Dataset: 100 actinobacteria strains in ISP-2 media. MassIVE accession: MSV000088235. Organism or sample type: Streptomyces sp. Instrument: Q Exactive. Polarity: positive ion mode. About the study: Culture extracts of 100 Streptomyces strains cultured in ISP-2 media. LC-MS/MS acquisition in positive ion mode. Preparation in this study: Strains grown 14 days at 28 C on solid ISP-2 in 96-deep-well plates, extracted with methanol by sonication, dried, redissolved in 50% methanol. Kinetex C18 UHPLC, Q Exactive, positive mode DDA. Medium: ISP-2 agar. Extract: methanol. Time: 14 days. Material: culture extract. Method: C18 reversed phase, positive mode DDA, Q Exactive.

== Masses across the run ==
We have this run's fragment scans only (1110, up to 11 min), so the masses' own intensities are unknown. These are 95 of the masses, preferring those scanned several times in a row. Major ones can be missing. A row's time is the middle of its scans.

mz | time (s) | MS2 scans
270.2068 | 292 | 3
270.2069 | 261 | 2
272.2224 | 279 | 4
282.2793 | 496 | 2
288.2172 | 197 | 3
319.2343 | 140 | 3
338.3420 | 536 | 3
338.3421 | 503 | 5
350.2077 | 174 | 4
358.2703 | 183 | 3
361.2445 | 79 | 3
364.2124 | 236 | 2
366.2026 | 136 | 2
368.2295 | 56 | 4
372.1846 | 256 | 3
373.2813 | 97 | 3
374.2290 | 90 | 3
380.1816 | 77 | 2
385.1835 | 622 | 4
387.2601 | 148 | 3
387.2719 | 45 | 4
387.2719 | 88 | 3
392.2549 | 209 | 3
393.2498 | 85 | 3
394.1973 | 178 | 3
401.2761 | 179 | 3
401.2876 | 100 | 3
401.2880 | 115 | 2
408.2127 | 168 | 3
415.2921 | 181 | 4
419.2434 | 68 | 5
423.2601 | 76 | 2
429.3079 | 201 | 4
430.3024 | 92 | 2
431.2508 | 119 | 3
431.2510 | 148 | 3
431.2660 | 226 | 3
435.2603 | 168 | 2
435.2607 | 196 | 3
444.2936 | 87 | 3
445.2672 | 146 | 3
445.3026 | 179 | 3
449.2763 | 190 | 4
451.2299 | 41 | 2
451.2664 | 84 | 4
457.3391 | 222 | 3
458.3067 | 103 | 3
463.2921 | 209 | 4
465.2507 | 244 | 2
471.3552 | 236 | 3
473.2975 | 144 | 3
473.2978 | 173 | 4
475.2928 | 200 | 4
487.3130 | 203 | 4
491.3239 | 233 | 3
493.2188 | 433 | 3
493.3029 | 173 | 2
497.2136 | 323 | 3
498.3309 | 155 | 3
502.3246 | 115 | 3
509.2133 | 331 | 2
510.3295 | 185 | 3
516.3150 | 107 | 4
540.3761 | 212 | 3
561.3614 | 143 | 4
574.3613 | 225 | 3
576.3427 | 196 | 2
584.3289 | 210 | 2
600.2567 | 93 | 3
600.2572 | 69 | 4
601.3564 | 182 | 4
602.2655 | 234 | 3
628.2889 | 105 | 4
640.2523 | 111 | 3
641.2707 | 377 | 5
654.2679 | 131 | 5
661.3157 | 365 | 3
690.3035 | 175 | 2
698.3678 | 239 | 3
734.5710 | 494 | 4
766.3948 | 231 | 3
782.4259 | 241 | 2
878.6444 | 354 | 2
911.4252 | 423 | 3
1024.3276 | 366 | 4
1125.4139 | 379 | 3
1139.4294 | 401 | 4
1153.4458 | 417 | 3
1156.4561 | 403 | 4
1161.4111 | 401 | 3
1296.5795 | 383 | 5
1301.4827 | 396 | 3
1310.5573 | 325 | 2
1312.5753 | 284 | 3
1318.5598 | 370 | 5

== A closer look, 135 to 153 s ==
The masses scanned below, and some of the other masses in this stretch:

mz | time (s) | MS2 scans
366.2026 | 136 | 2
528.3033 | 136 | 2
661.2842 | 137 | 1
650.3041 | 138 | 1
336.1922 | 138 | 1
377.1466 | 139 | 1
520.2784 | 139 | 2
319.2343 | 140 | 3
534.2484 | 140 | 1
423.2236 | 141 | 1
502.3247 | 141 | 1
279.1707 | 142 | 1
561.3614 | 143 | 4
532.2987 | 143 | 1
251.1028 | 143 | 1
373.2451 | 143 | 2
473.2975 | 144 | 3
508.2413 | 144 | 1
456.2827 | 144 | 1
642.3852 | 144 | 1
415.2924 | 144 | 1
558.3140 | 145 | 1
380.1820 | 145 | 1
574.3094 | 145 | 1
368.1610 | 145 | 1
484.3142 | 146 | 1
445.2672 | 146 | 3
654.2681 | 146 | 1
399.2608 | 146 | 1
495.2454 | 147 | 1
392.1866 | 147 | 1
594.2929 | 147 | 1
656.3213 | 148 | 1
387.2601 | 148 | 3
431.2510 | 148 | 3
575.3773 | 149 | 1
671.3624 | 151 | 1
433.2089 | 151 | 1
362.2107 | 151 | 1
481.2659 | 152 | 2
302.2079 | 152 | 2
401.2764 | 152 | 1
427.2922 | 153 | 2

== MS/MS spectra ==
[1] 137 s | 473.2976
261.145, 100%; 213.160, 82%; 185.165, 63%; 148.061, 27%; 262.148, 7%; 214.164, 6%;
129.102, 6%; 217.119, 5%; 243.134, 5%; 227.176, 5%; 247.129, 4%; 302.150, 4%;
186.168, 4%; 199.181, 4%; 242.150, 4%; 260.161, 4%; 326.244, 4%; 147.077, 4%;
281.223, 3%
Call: Likely formula C22H40N4O7 ([M+H]+, ion C22H41N4O7+). (p = 0.99).
Peaks: 129.102 = C6H13N2O+; 148.061 = C5H10NO4+; 185.165 = C10H21N2O+; 213.160 = C11H21N2O2+; 217.119 = C9H17N2O4+; 227.176 = C12H23N2O2+; 243.134 = C11H19N2O4+; 247.129 = C10H19N2O5+; 261.145 = C11H21N2O5+

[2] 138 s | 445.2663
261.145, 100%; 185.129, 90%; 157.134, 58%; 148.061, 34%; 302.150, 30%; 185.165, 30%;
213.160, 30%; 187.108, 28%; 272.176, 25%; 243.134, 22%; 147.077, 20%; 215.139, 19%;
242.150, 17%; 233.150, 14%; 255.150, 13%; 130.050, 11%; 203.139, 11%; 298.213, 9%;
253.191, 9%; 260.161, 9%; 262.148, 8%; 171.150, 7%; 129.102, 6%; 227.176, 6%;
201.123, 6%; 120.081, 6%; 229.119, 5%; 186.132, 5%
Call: Likely formula C20H36N4O7 ([M+H]+, ion C20H37N4O7+). (p = 0.98).
Peaks: 120.081 = C8H10N+; 129.102 = C6H13N2O+; 130.050 = C5H8NO3+; 147.077 = C5H11N2O3+; 148.061 = C5H10NO4+; 157.134 = C8H17N2O+; 171.150 = C9H19N2O+; 185.129 = C9H17N2O2+; 185.165 = C10H21N2O+; 187.108 = C8H15N2O3+; 201.123 = C9H17N2O3+; 203.139 = C9H19N2O3+; 213.160 = C11H21N2O2+; 215.139 = C10H19N2O3+; 227.176 = C12H23N2O2+; 229.119 = C10H17N2O4+; 233.150 = C10H21N2O4+; 242.150 = C11H20N3O3+; 243.134 = C11H19N2O4+; 253.191 = C14H25N2O2+; 260.161 = C11H22N3O4+; 261.145 = C11H21N2O5+; 298.213 = C15H28N3O3+

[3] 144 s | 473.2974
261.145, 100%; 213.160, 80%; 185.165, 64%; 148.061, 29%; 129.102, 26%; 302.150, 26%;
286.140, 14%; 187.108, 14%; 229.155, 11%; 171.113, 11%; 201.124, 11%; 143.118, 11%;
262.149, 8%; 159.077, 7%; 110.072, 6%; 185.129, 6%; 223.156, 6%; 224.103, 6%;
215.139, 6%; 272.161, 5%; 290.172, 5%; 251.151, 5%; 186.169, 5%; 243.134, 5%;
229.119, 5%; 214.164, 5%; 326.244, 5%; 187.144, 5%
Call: Likely formula C22H40N4O7 ([M+H]+, ion C22H41N4O7+). (p = 0.96).
Peaks: 110.072 = C5H8N3+; 129.102 = C6H13N2O+; 143.118 = C7H15N2O+; 148.061 = C5H10NO4+; 159.077 = C6H11N2O3+; 171.113 = C8H15N2O2+; 185.129 = C9H17N2O2+; 185.165 = C10H21N2O+; 187.108 = C8H15N2O3+; 187.144 = C9H19N2O2+; 201.124 = C9H17N2O3+; 213.160 = C11H21N2O2+; 215.139 = C10H19N2O3+; 223.156 = C11H19N4O+; 224.103 = C10H14N3O3+; 229.119 = C10H17N2O4+; 229.155 = C11H21N2O3+; 243.134 = C11H19N2O4+; 251.151 = C12H19N4O2+; 261.145 = C11H21N2O5+; 272.161 = C12H22N3O4+; 286.140 = C12H20N3O5+; 290.172 = C12H24N3O5+; 326.244 = C17H32N3O3+

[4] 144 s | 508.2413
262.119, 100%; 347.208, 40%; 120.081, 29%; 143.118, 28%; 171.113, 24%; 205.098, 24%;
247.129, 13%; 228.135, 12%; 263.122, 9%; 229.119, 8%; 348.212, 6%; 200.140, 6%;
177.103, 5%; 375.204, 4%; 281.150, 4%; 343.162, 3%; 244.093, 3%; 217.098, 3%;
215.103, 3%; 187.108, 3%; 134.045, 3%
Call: Likely formula C23H33N5O8 ([M+H]+, ion C23H34N5O8+). (p = 0.99). Class: Polypeptides.
Possible structures for C23H33N5O8 [M+H]+ (probability): CC(C)CC(NC(=O)CNC(=O)CNC(=O)C(N)Cc1ccccc1)C(=O)NC(CC(=O)O)C(=O)O (in silico): 12%; not listed: 88%
Peaks: 120.081 = C8H10N+; 143.118 = C7H15N2O+; 171.113 = C8H15N2O2+; 177.103 = C10H13N2O+; 200.140 = C9H18N3O2+; 205.098 = C11H13N2O2+; 228.135 = C10H18N3O3+; 229.119 = C10H17N2O4+; 247.129 = C10H19N2O5+; 262.119 = C13H16N3O3+; 347.208 = C18H27N4O3+; 375.204 = C19H27N4O4+

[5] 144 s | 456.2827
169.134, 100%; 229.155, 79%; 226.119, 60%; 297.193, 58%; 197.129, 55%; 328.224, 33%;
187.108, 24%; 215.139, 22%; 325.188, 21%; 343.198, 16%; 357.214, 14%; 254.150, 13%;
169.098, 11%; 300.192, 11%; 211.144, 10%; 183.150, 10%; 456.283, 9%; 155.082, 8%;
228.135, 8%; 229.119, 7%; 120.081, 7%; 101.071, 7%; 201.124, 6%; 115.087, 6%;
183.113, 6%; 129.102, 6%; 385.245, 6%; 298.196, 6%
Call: Likely formula C21H37N5O6 ([M+H]+, ion C21H38N5O6+). (p = 0.99). Class: Polypeptides.
Peaks: 101.071 = C4H9N2O+; 115.087 = C5H11N2O+; 120.081 = C8H10N+; 129.102 = C6H13N2O+; 155.082 = C7H11N2O2+; 169.098 = C8H13N2O2+; 169.134 = C9H17N2O+; 183.113 = C9H15N2O2+; 183.150 = C10H19N2O+; 187.108 = C8H15N2O3+; 197.129 = C10H17N2O2+; 201.124 = C9H17N2O3+; 211.144 = C11H19N2O2+; 215.139 = C10H19N2O3+; 226.119 = C10H16N3O3+; 228.135 = C10H18N3O3+; 229.119 = C10H17N2O4+; 229.155 = C11H21N2O3+; 254.150 = C12H20N3O3+; 297.193 = C14H25N4O3+; 300.192 = C14H26N3O4+; 325.188 = C15H25N4O4+; 328.224 = C16H30N3O4+; 343.198 = C15H27N4O5+; 357.214 = C16H29N4O5+ (C5H9NO lost); 385.245 = C18H33N4O5+ (C3H5NO lost); 456.283 = C21H38N5O6+ (precursor)

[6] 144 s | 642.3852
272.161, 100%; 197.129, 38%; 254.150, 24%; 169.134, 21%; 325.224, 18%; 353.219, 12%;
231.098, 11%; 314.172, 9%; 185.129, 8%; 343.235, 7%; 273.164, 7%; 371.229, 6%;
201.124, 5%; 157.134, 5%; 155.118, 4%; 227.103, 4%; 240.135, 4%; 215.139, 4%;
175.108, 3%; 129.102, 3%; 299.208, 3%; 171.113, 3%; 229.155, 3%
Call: Small ions: 169.134 C9H17N2O+, 157.134 C8H17N2O+.

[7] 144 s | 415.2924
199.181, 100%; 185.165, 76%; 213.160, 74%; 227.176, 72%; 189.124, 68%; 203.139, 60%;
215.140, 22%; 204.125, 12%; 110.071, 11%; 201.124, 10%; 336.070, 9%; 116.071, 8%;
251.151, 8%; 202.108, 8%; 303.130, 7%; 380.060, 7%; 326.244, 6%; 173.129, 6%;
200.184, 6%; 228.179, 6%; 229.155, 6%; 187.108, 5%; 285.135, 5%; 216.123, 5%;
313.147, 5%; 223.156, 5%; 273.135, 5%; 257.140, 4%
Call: Ion formula probably C20H39N4O5+. (p = 0.57).
Peaks: 110.071 = C5H8N3+; 116.071 = C5H10NO2+; 173.129 = C8H17N2O2+; 185.165 = C10H21N2O+; 187.108 = C8H15N2O3+; 189.124 = C8H17N2O3+; 199.181 = C11H23N2O+; 201.124 = C9H17N2O3+; 202.108 = C9H16NO4+; 203.139 = C9H19N2O3+; 213.160 = C11H21N2O2+; 215.140 = C10H19N2O3+; 216.123 = C10H18NO4+; 223.156 = C11H19N4O+; 227.176 = C12H23N2O2+; 229.155 = C11H21N2O3+; 326.244 = C17H32N3O3+ (C3H7NO2 lost)

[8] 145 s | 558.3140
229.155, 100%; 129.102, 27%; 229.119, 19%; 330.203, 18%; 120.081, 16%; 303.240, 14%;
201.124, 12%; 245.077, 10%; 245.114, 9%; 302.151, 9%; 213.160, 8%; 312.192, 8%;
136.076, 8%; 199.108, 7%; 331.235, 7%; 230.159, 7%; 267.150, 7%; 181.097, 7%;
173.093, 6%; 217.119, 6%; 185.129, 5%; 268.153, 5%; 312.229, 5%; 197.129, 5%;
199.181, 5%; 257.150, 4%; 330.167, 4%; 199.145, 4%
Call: Likely formula C25H43N5O9 ([M+H]+, ion C25H44N5O9+). (p = 0.81).
Possible structures for C25H43N5O9 [M+H]+ (probability): CCC(C)C(NC(=O)C1CCCN1C(=O)C(NC(=O)C(NC(=O)C(N)CC(=O)O)C(C)CC)C(C)O)C(=O)O (in silico): 11%; not listed: 89%
Peaks: 120.081 = C8H10N+; 129.102 = C6H13N2O+; 136.076 = C8H10NO+; 173.093 = C7H13N2O3+; 181.097 = C9H13N2O2+; 185.129 = C9H17N2O2+; 197.129 = C10H17N2O2+; 199.108 = C9H15N2O3+; 199.145 = C10H19N2O2+; 199.181 = C11H23N2O+; 201.124 = C9H17N2O3+; 213.160 = C11H21N2O2+; 217.119 = C9H17N2O4+; 229.119 = C10H17N2O4+; 229.155 = C11H21N2O3+; 245.077 = C9H13N2O6+; 245.114 = C10H17N2O5+; 257.150 = C12H21N2O4+; 267.150 = C17H19N2O+; 302.151 = C16H20N3O3+; 303.240 = C14H31N4O3+; 312.192 = C15H26N3O4+; 312.229 = C16H30N3O3+; 330.167 = C14H24N3O6+; 330.203 = C15H28N3O5+; 331.235 = C15H31N4O4+

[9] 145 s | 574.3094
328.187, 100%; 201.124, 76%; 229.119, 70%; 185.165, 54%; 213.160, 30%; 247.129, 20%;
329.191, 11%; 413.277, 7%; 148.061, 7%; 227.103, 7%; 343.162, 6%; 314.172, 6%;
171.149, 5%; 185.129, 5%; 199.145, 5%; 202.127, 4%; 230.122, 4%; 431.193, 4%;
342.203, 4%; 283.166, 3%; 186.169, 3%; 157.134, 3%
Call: Likely formula C25H43N5O10 ([M+H]+, ion C25H44N5O10+). (p = 1.00). Class: Carboxylic acids and derivatives.
Peaks: 148.061 = C5H10NO4+; 171.149 = C9H19N2O+; 185.129 = C9H17N2O2+; 185.165 = C10H21N2O+; 199.145 = C10H19N2O2+; 201.124 = C9H17N2O3+; 213.160 = C11H21N2O2+; 227.103 = C10H15N2O4+; 229.119 = C10H17N2O4+; 247.129 = C10H19N2O5+; 314.172 = C14H24N3O5+; 328.187 = C15H26N3O5+; 343.162 = C14H23N4O6+; 413.277 = C20H37N4O5+

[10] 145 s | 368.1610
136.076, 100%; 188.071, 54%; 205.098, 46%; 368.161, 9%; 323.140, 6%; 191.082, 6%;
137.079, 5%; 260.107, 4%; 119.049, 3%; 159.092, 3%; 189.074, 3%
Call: Likely YW dipeptide, NC(Cc1ccc(O)cc1)C(=O)NC(Cc1c[nH]c2ccccc12)C(=O)O or a close isomer (C20H21N3O4, [M+H]+). (p = 0.75). Class: Carboxylic acids and derivatives.
Peaks: 136.076 = C8H10NO+; 188.071 = C11H10NO2+; 191.082 = C10H11N2O2+; 205.098 = C11H13N2O2+; 260.107 = C18H14NO+; 323.140 = C19H19N2O3+ (CH3NO lost); 368.161 = C20H22N3O4+ (precursor)

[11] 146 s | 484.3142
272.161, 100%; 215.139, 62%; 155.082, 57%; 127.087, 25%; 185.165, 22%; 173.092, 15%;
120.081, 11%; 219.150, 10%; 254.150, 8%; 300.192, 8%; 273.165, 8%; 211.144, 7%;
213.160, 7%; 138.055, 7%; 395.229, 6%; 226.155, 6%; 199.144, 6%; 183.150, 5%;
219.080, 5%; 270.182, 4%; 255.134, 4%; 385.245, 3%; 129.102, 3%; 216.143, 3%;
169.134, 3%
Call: Likely formula C23H41N5O6 ([M+H]+, ion C23H42N5O6+). (p = 0.97). Class: Polypeptides.
Possible structures for C23H41N5O6 [M+H]+ (probability): CC(C)CC(NC(=O)C(N)C(C)C)C(=O)NCC(=O)N1CCCC1C(=O)NC(C(=O)O)C(C)C: 21%; CCC(C)C(NC(=O)C(N)C(C)C)C(=O)NCC(=O)N1CCCC1C(=O)NC(C(=O)O)C(C)C (in silico): 6%; CCC(C)C(N)C(=O)NC(C(=O)NCC(=O)N1CCCC1C(=O)NC(C(=O)O)C(C)C)C(C)C (in silico): 3%; not listed: 70%
Peaks: 120.081 = C8H10N+; 127.087 = C6H11N2O+; 138.055 = C7H8NO2+; 155.082 = C7H11N2O2+; 173.092 = C7H13N2O3+; 183.150 = C10H19N2O+; 185.165 = C10H21N2O+; 199.144 = C10H19N2O2+; 211.144 = C11H19N2O2+; 213.160 = C11H21N2O2+; 215.139 = C10H19N2O3+; 219.080 = C16H11O+; 219.150 = C13H19N2O+; 226.155 = C11H20N3O2+; 254.150 = C12H20N3O3+; 255.134 = C12H19N2O4+; 270.182 = C13H24N3O3+; 272.161 = C12H22N3O4+; 300.192 = C14H26N3O4+; 395.229 = C19H31N4O5+ (C4H11NO lost)

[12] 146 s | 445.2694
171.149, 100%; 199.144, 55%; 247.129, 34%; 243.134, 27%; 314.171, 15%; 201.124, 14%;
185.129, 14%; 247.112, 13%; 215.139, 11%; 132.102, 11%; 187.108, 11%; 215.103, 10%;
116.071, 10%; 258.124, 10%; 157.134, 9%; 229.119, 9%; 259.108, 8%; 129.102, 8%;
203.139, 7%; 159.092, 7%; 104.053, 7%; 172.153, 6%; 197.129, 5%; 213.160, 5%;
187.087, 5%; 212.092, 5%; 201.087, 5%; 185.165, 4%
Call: Small ions: 171.149 C9H19N2O+, 159.092 C10H11N2+, 157.134 C8H17N2O+, 132.102 C6H14NO2+, 129.102 C6H13N2O+, 116.071 C5H10NO2+. Tentative formulas, best first: C25H37N2O5+ 0.14.

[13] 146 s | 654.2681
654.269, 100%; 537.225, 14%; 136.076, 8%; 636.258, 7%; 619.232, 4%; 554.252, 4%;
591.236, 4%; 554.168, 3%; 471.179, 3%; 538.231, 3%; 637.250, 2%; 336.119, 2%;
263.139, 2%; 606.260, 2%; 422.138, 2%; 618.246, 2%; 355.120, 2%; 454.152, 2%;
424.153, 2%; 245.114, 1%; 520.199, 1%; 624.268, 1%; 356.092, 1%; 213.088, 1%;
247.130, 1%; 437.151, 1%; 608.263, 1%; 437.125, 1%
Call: Mass differences fit H2O to 636.258, H2O + NH3 to 619.232, 2 H2O to 618.246. Small ions: 136.076 C8H10NO+.

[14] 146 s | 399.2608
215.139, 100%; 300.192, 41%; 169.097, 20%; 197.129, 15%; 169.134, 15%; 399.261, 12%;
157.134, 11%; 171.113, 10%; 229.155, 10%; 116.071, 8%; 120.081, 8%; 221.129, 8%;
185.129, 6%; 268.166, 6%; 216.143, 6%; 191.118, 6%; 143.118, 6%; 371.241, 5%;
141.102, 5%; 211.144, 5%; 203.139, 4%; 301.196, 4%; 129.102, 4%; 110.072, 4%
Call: Likely formula C19H34N4O5 ([M+H]+, ion C19H35N4O5+). (p = 0.99).
Peaks: 116.071 = C5H10NO2+; 120.081 = C8H10N+; 141.102 = C7H13N2O+; 143.118 = C7H15N2O+; 157.134 = C8H17N2O+; 169.097 = C8H13N2O2+; 169.134 = C9H17N2O+; 171.113 = C8H15N2O2+; 185.129 = C9H17N2O2+; 191.118 = C11H15N2O+; 197.129 = C10H17N2O2+; 203.139 = C9H19N2O3+; 211.144 = C11H19N2O2+; 215.139 = C10H19N2O3+; 221.129 = C12H17N2O2+; 229.155 = C11H21N2O3+; 268.166 = C13H22N3O3+; 300.192 = C14H26N3O4+ (C5H9NO lost); 399.261 = C19H35N4O5+ (precursor)

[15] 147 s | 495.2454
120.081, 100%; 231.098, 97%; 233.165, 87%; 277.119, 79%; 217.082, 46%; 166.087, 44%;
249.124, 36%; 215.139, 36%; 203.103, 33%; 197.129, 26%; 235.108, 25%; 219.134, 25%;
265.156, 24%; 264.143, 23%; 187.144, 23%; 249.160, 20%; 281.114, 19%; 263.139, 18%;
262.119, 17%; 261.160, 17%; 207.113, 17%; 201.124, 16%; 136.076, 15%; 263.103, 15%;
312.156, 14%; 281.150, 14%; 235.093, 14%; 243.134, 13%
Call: Ion formula probably C23H35N4O8+. (p = 0.82).
Peaks: 120.081 = C8H10N+; 136.076 = C8H10NO+; 166.087 = C9H12NO2+; 187.144 = C9H19N2O2+; 197.129 = C10H17N2O2+; 201.124 = C9H17N2O3+; 203.103 = C8H15N2O4+; 207.113 = C11H15N2O2+; 215.139 = C10H19N2O3+; 217.082 = C8H13N2O5+; 219.134 = C9H19N2O4+; 231.098 = C9H15N2O5+; 233.165 = C14H21N2O+; 235.093 = C8H15N2O6+; 235.108 = C12H15N2O3+; 243.134 = C11H19N2O4+; 249.124 = C13H17N2O3+; 249.160 = C14H21N2O2+; 261.160 = C15H21N2O2+; 262.119 = C13H16N3O3+; 263.103 = C13H15N2O4+; 263.139 = C14H19N2O3+; 265.156 = C14H21N2O3+; 277.119 = C14H17N2O4+; 281.114 = C13H17N2O5+; 281.150 = C14H21N2O4+; 312.156 = C14H22N3O5+

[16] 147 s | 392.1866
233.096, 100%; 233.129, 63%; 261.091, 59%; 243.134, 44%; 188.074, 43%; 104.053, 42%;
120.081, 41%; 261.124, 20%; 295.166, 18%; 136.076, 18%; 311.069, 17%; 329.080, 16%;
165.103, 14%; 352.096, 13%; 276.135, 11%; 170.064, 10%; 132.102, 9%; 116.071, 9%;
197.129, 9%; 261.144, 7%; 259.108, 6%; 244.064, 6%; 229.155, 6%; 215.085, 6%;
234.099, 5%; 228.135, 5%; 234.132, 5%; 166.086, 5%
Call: Small ions: 165.103 C9H13N2O+, 136.076 C8H10NO+, 132.102 C6H14NO2+, 120.081 C8H10N+, 116.071 C5H10NO2+.

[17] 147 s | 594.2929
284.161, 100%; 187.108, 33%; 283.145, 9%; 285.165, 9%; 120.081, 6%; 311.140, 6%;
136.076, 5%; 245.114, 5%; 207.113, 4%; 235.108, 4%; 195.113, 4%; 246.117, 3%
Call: Ion formula probably C31H40N5O7+. (p = 0.81).
Peaks: 120.081 = C8H10N+; 136.076 = C8H10NO+; 187.108 = C8H15N2O3+; 207.113 = C11H15N2O2+; 245.114 = C10H17N2O5+; 283.145 = C17H19N2O2+; 284.161 = C13H22N3O4+; 311.140 = C18H19N2O3+

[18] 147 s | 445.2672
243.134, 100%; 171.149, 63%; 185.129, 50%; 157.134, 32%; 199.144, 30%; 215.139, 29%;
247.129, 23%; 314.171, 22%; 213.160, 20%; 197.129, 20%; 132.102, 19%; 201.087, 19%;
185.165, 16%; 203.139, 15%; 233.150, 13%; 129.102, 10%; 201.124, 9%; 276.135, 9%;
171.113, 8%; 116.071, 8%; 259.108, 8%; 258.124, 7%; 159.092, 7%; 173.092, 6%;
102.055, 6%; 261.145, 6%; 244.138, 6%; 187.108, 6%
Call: Likely formula C20H36N4O7 ([M+H]+, ion C20H37N4O7+). A better scan would help confirm this. (p = 0.83).
Peaks: 102.055 = C4H8NO2+; 116.071 = C5H10NO2+; 129.102 = C6H13N2O+; 132.102 = C6H14NO2+; 157.134 = C8H17N2O+; 159.092 = C10H11N2+; 171.113 = C8H15N2O2+; 171.149 = C9H19N2O+; 173.092 = C7H13N2O3+; 185.129 = C9H17N2O2+; 185.165 = C10H21N2O+; 187.108 = C8H15N2O3+; 197.129 = C10H17N2O2+; 199.144 = C10H19N2O2+; 201.087 = C8H13N2O4+; 201.124 = C9H17N2O3+; 203.139 = C9H19N2O3+; 213.160 = C11H21N2O2+; 215.139 = C10H19N2O3+; 233.150 = C10H21N2O4+; 243.134 = C11H19N2O4+; 247.129 = C10H19N2O5+; 261.145 = C11H21N2O5+; 314.171 = C14H24N3O5+

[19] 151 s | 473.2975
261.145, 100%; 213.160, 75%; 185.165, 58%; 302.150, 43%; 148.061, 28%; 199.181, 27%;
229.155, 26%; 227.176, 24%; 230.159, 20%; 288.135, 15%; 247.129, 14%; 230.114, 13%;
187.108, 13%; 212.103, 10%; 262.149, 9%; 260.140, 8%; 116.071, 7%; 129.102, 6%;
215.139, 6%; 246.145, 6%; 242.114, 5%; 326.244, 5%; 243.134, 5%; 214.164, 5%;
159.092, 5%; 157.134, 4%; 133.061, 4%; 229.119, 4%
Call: Likely formula C22H40N4O7 ([M+H]+, ion C22H41N4O7+). (p = 0.95).
Peaks: 116.071 = C5H10NO2+; 129.102 = C6H13N2O+; 148.061 = C5H10NO4+; 159.092 = C10H11N2+; 185.165 = C10H21N2O+; 187.108 = C8H15N2O3+; 199.181 = C11H23N2O+; 212.103 = C9H14N3O3+; 213.160 = C11H21N2O2+; 215.139 = C10H19N2O3+; 227.176 = C12H23N2O2+; 229.155 = C11H21N2O3+; 230.114 = C9H16N3O4+; 242.114 = C10H16N3O4+; 243.134 = C11H19N2O4+; 246.145 = C10H20N3O4+; 247.129 = C10H19N2O5+; 260.140 = C14H18N3O2+; 261.145 = C11H21N2O5+; 326.244 = C17H32N3O3+

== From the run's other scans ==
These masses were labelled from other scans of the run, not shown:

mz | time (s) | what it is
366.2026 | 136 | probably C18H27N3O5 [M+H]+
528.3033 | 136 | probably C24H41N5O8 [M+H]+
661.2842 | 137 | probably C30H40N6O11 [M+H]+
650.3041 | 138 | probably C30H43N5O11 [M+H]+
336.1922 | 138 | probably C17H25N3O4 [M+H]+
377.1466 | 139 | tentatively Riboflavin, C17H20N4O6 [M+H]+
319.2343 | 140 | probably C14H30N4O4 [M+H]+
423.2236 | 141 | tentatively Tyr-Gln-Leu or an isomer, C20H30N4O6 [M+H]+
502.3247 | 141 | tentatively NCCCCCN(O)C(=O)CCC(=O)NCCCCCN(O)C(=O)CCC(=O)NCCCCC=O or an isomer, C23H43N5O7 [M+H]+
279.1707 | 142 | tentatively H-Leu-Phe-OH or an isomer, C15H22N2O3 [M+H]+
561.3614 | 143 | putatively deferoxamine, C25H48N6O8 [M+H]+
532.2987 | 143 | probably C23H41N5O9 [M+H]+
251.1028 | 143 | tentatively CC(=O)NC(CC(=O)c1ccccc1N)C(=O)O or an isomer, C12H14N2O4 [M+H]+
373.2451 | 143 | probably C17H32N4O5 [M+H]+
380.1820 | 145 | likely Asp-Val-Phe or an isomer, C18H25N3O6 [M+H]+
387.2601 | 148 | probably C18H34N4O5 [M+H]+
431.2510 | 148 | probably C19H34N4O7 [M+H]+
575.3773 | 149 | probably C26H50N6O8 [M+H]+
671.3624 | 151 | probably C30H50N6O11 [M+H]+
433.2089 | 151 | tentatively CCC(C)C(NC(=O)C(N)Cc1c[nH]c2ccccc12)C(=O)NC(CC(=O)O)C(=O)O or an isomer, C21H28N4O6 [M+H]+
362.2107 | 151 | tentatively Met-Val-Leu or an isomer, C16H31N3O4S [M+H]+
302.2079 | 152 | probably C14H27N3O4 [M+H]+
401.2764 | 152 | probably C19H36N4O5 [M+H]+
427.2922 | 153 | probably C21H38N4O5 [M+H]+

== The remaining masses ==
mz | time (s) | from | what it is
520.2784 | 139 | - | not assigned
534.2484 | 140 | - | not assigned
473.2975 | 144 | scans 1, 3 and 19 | probably C22H40N4O7 [M+H]+
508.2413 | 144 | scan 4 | probably C23H33N5O8 [M+H]+
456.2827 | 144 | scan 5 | probably C21H37N5O6 [M+H]+
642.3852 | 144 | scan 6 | not assigned
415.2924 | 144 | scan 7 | tentatively C20H39N4O5+
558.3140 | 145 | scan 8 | probably C25H43N5O9 [M+H]+
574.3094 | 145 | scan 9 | probably C25H43N5O10 [M+H]+
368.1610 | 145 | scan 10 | likely YW dipeptide or an isomer, C20H21N3O4 [M+H]+
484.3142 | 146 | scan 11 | probably C23H41N5O6 [M+H]+
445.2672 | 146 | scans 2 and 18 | probably C20H36N4O7 [M+H]+
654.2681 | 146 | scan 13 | not assigned
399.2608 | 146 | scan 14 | probably C19H34N4O5 [M+H]+
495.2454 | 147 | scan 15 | tentatively C23H35N4O8+
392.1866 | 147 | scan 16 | not assigned
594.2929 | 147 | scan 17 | tentatively C31H40N5O7+
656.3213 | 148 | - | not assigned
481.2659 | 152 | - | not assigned